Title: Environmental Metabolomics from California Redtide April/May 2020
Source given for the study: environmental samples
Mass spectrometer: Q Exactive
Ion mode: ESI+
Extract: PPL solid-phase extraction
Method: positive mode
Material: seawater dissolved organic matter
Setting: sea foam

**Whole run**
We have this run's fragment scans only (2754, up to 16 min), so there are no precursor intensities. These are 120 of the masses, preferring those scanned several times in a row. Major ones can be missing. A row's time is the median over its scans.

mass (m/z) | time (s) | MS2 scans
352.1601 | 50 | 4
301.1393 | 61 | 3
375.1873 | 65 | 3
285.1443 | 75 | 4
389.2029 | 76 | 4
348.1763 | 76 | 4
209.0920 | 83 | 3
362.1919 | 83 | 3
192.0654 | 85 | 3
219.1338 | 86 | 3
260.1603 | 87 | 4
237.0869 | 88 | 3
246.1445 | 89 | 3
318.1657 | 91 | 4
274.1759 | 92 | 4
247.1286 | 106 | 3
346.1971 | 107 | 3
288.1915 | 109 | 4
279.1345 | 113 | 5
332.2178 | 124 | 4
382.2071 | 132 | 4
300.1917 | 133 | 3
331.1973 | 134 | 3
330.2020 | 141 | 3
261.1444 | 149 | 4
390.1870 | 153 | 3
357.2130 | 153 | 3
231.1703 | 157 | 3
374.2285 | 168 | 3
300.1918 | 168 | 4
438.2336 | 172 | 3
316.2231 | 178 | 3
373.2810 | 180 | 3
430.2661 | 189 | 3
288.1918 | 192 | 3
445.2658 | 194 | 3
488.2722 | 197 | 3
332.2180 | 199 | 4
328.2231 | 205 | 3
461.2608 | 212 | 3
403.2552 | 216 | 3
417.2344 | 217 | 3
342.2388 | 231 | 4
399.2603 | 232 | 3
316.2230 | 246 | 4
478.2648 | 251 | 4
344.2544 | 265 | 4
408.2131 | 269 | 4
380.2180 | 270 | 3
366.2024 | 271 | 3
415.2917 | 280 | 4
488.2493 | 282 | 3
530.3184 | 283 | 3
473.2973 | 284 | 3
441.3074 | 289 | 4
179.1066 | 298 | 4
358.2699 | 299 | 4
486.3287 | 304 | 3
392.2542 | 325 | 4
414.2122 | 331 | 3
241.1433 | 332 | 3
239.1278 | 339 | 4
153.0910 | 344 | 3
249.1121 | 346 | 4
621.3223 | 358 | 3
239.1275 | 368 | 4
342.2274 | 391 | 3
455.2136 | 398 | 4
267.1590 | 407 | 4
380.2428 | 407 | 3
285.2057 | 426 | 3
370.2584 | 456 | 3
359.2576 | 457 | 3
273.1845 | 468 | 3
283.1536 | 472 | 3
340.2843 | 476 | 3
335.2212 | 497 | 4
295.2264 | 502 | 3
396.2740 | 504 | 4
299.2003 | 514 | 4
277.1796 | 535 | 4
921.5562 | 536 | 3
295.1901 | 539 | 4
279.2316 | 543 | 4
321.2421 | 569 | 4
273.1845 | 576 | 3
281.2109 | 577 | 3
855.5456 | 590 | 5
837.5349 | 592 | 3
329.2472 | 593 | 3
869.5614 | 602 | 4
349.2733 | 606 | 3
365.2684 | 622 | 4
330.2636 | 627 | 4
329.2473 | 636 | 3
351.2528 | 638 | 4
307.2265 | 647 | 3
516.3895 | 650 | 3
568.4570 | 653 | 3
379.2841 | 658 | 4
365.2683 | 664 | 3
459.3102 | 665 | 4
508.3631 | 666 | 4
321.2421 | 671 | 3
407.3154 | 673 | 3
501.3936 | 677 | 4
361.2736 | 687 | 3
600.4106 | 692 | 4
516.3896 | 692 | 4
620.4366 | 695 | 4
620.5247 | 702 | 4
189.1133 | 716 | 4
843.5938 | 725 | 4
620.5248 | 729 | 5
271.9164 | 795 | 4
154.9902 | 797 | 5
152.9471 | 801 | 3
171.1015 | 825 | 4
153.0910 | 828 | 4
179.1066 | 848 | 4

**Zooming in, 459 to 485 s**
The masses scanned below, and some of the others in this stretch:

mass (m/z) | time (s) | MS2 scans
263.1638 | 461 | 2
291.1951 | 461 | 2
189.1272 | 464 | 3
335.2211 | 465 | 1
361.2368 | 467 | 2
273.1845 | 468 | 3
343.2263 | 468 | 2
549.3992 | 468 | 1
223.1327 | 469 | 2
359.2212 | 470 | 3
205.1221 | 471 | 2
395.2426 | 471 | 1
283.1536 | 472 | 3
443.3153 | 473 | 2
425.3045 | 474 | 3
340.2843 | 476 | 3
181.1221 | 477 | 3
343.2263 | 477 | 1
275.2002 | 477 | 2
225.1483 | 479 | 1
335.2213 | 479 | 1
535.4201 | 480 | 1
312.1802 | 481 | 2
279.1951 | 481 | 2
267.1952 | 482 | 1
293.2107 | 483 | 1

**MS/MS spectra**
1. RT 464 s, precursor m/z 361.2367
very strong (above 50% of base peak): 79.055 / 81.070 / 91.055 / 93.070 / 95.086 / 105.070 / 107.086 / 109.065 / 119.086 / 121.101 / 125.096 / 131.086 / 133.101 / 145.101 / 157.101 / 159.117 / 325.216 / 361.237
Peaks explained: 119.086 C9H11+, 95.086 C7H11+, 93.070 C7H9+, 81.070 C6H9+. Ion formula C22H33O4+; adduct and structure open.

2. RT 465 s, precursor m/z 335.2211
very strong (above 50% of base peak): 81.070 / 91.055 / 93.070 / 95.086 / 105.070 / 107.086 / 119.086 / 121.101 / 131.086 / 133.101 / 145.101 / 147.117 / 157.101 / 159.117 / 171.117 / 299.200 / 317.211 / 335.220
Fragments: 299.200 C20H27O2+, 119.086 C9H11+, 93.070 C7H9+. Ion formula C20H31O4+; adduct and structure open.

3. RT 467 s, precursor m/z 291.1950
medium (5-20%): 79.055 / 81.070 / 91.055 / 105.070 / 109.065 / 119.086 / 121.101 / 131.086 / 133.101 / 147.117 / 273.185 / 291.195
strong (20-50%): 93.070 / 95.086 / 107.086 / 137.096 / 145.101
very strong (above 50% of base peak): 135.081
Assigned product ions: 135.081 C9H11O+, 107.086 C8H11+, 93.070 C7H9+. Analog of Normethandrone (CC1(O)CCC2C3CCC4=CC(=O)CCC4C3CCC21C); mass difference +1.9793, +O -CH2. (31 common, 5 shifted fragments) So [M+H]+ of C18H26O3. Treat the relationship as a lead only.

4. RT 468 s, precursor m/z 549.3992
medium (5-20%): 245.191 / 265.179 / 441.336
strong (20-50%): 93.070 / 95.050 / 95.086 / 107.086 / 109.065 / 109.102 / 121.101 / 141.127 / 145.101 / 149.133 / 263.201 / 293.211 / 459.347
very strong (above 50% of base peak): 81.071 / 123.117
Fragments with one fitting formula: 149.133 C11H17+, 141.127 C9H17O+, 123.117 C9H15+, 95.086 C7H11+, 93.070 C7H9+. No formula scored well. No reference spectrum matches.

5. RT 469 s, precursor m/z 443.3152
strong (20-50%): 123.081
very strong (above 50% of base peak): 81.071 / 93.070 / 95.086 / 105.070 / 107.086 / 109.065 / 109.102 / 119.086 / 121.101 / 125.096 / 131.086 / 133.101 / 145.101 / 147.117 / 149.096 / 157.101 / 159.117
Peaks explained: 125.096 C8H13O+, 107.086 C8H11+, 93.070 C7H9+. Likely formula C28H42O4 ([M+H]+, ion C28H43O4+).

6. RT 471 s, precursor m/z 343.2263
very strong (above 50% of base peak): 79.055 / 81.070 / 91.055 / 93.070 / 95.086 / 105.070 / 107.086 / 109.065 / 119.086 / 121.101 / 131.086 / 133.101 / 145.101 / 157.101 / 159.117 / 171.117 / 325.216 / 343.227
Assigned ions: 325.216 C22H29O2+, 119.086 C9H11+, 105.070 C8H9+, 95.086 C7H11+, 93.070 C7H9+, 81.070 C6H9+. Ion formula C22H31O3+; adduct and structure open.

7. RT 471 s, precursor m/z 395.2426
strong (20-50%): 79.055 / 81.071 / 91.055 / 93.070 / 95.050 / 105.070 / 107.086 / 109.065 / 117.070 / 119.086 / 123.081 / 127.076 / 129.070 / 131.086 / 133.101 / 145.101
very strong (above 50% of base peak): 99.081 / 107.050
Fragment formulas: 127.076 C7H11O2+, 107.050 C7H7O+, 99.081 C6H11O+, 91.055 C7H7+. Likely formula C22H34O6 ([M+H]+, ion C22H35O6+).

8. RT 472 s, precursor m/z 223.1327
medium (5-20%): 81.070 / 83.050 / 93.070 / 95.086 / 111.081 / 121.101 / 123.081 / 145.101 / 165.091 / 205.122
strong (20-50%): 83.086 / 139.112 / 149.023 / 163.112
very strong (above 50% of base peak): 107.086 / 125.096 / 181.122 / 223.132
Fragment formulas: 181.122 C11H17O2+, 125.096 C8H13O+, 107.086 C8H11+, 83.086 C6H11+. Ion formula C13H19O3+; adduct and structure open.

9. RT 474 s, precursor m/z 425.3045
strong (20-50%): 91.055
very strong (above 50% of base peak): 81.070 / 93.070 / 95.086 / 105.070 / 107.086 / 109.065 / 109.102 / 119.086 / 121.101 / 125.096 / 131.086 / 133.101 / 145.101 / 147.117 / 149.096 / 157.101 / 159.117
Assigned product ions: 119.086 C9H11+, 107.086 C8H11+, 93.070 C7H9+. Ion formula C28H41O3+; adduct and structure open.

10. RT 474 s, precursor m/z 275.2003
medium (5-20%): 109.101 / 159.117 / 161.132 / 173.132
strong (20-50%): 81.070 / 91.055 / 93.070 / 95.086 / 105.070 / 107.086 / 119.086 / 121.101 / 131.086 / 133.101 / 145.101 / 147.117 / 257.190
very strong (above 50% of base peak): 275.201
Ion formula C18H27O2+; adduct and structure open.

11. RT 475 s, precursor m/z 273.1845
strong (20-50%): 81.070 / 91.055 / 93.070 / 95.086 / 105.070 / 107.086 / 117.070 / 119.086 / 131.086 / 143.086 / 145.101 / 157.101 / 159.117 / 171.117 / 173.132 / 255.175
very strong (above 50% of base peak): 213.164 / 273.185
Assigned product ions: 213.164 C16H21+, 171.117 C13H15+, 159.117 C12H15+, 119.086 C9H11+, 117.070 C9H9+, 93.070 C7H9+. Ion formula C18H25O2+; adduct and structure open.

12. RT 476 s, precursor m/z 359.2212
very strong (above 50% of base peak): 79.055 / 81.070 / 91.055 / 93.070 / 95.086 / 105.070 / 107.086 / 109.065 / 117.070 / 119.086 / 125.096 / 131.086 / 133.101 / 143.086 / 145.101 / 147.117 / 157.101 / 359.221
Fragments: 119.086 C9H11+, 105.070 C8H9+, 93.070 C7H9+. Ion formula C22H31O4+; adduct and structure open.

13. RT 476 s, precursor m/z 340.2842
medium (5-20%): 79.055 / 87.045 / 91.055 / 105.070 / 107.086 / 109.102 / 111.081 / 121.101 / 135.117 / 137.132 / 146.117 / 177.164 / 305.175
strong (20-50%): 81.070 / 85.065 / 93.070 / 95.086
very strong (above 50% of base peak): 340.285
Assigned ions: 95.086 C7H11+, 81.070 C6H9+. Ion formula C20H38NO3+; adduct and structure open.

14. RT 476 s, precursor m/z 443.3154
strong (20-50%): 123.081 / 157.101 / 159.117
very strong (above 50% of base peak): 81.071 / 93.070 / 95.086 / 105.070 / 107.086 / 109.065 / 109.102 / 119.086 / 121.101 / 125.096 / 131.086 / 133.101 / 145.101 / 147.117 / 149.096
Fragment formulas: 125.096 C8H13O+, 107.086 C8H11+. Ion formula C28H43O4+; adduct and structure open.

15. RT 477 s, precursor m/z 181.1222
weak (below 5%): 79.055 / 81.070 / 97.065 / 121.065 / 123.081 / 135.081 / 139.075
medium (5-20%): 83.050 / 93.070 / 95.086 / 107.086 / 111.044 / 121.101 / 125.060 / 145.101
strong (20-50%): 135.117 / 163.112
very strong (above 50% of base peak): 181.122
Fragments: 163.112 C11H15O+, 135.117 C10H15+, 125.060 C7H9O2+, 111.044 C6H7O2+, 107.086 C8H11+, 93.070 C7H9+. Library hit: Dihydroactinidiolide; C11H16O2; [M+H]+; CC1(C)CCCC2(C)OC(=O)C=C12.

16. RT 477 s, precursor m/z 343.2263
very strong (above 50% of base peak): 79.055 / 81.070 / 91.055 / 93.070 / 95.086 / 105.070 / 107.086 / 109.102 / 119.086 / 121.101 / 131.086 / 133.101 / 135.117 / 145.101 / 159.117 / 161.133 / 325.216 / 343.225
Fragment formulas: 119.086 C9H11+, 95.086 C7H11+, 93.070 C7H9+, 81.070 C6H9+. Ion formula C22H31O3+; adduct and structure open.

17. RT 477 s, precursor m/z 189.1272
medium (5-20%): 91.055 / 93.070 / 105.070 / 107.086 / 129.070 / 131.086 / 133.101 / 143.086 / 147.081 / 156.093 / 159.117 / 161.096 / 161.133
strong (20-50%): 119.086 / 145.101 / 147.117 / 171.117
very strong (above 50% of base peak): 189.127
Fragment formulas: 171.117 C13H15+, 147.117 C11H15+, 119.086 C9H11+, 105.070 C8H9+. Ion formula C13H17O+; adduct and structure open.

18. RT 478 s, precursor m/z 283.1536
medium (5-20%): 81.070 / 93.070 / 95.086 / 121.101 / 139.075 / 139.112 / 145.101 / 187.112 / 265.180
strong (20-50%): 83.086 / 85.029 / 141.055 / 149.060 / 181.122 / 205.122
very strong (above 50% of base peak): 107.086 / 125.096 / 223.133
Neutral losses: C2H4O2 to 223.133. Peaks explained: 223.133 C13H19O3+, 181.122 C11H17O2+, 125.096 C8H13O+, 107.086 C8H11+. Likely formula C15H22O5 ([M+H]+, ion C15H23O5+).

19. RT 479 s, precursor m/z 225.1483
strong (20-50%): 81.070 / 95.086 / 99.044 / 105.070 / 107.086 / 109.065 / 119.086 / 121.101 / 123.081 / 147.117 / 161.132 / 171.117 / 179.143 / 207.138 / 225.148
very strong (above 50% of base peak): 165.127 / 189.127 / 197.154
Fragment formulas: 197.154 C12H21O2+, 189.127 C13H17O+, 165.127 C11H17O+. Ion formula C13H21O3+; adduct and structure open.

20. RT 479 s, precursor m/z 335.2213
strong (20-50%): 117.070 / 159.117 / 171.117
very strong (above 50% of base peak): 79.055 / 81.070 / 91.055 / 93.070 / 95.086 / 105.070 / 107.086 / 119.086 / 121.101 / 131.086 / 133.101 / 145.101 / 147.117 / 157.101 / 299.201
Fragment formulas: 107.086 C8H11+, 93.070 C7H9+, 81.070 C6H9+. Likely formula C20H30O4 ([M+H]+, ion C20H31O4+).

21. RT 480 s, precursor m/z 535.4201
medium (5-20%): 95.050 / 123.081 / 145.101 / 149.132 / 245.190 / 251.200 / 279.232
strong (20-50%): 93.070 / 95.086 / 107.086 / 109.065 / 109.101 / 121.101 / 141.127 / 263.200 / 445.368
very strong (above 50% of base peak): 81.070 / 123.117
Tentative formulas, best first: C29H59O8+ 0.87. If right, neutral C29H58O8, [M+H]+. Under C29H59O8+: assigned product ions: 123.117 C9H15+, 95.086 C7H11+, 81.070 C6H9+. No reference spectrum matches.

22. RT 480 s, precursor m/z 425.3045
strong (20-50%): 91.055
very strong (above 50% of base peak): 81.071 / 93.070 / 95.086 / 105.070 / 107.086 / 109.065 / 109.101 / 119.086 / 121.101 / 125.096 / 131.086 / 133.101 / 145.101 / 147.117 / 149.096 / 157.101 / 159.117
Assigned ions: 125.096 C8H13O+, 107.086 C8H11+. Ion formula C28H41O3+; adduct and structure open.

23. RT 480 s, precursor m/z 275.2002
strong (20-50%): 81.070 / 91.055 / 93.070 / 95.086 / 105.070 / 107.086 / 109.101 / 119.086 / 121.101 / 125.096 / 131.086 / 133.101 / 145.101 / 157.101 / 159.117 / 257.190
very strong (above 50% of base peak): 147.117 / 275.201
Peaks explained: 147.117 C11H15+, 119.086 C9H11+, 95.086 C7H11+. Ion formula C18H27O2+; adduct and structure open. Likely class: Fatty Acyls.

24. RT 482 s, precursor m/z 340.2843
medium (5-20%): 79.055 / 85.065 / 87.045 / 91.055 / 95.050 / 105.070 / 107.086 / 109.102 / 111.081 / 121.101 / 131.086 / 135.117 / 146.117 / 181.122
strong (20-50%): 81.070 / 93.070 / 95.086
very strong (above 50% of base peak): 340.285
Fragments: 95.086 C7H11+, 93.070 C7H9+, 85.065 C5H9O+, 81.070 C6H9+. Ion formula C20H38NO3+; adduct and structure open.

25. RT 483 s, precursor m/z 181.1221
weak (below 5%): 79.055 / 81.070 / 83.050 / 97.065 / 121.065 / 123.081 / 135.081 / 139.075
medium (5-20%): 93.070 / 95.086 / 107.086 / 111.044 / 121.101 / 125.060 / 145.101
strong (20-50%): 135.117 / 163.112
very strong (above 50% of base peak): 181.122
Fragments: 163.112 C11H15O+, 135.117 C10H15+, 107.086 C8H11+. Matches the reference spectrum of Dihydroactinidiolide. Formula C11H16O2, ion [M+H]+, structure CC1(C)CCCC2(C)OC(=O)C=C12.

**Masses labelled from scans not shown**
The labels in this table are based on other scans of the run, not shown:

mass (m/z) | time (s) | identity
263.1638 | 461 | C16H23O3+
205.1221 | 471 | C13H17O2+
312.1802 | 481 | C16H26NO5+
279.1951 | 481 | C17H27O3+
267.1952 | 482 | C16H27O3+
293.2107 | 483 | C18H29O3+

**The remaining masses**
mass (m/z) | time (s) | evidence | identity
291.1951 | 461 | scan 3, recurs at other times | probably C18H26O3 [M+H]+ (perhaps background, or a peak's tail)
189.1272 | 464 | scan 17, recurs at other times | C13H17O+ (perhaps background, or a peak's tail)
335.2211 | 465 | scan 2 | C20H31O4+
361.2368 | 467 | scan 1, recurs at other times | C22H33O4+ (perhaps background, or a peak's tail)
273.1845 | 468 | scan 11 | C18H25O2+
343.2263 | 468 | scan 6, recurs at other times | C22H31O3+ (perhaps background, or a peak's tail)
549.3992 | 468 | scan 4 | unknown
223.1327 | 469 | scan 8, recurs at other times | C13H19O3+ (perhaps background, or a peak's tail)
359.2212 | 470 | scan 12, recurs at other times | C22H31O4+ (perhaps background, or a peak's tail)
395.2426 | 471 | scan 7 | probably C22H34O6 [M+H]+
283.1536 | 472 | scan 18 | probably C15H22O5 [M+H]+
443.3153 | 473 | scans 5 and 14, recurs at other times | probably C28H42O4 [M+H]+ (perhaps background, or a peak's tail)
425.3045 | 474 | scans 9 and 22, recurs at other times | C28H41O3+ (perhaps background, or a peak's tail)
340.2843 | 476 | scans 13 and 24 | C20H38NO3+
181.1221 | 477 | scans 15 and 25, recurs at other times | putatively Dihydroactinidiolide, C11H16O2 [M+H]+ (perhaps background, or a peak's tail)
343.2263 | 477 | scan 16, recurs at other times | C22H31O3+ (perhaps background, or a peak's tail)
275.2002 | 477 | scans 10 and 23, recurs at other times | C18H27O2+ (perhaps background, or a peak's tail)
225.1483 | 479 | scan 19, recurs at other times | C13H21O3+ (perhaps background, or a peak's tail)
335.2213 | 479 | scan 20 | probably C20H30O4 [M+H]+
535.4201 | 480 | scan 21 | unknown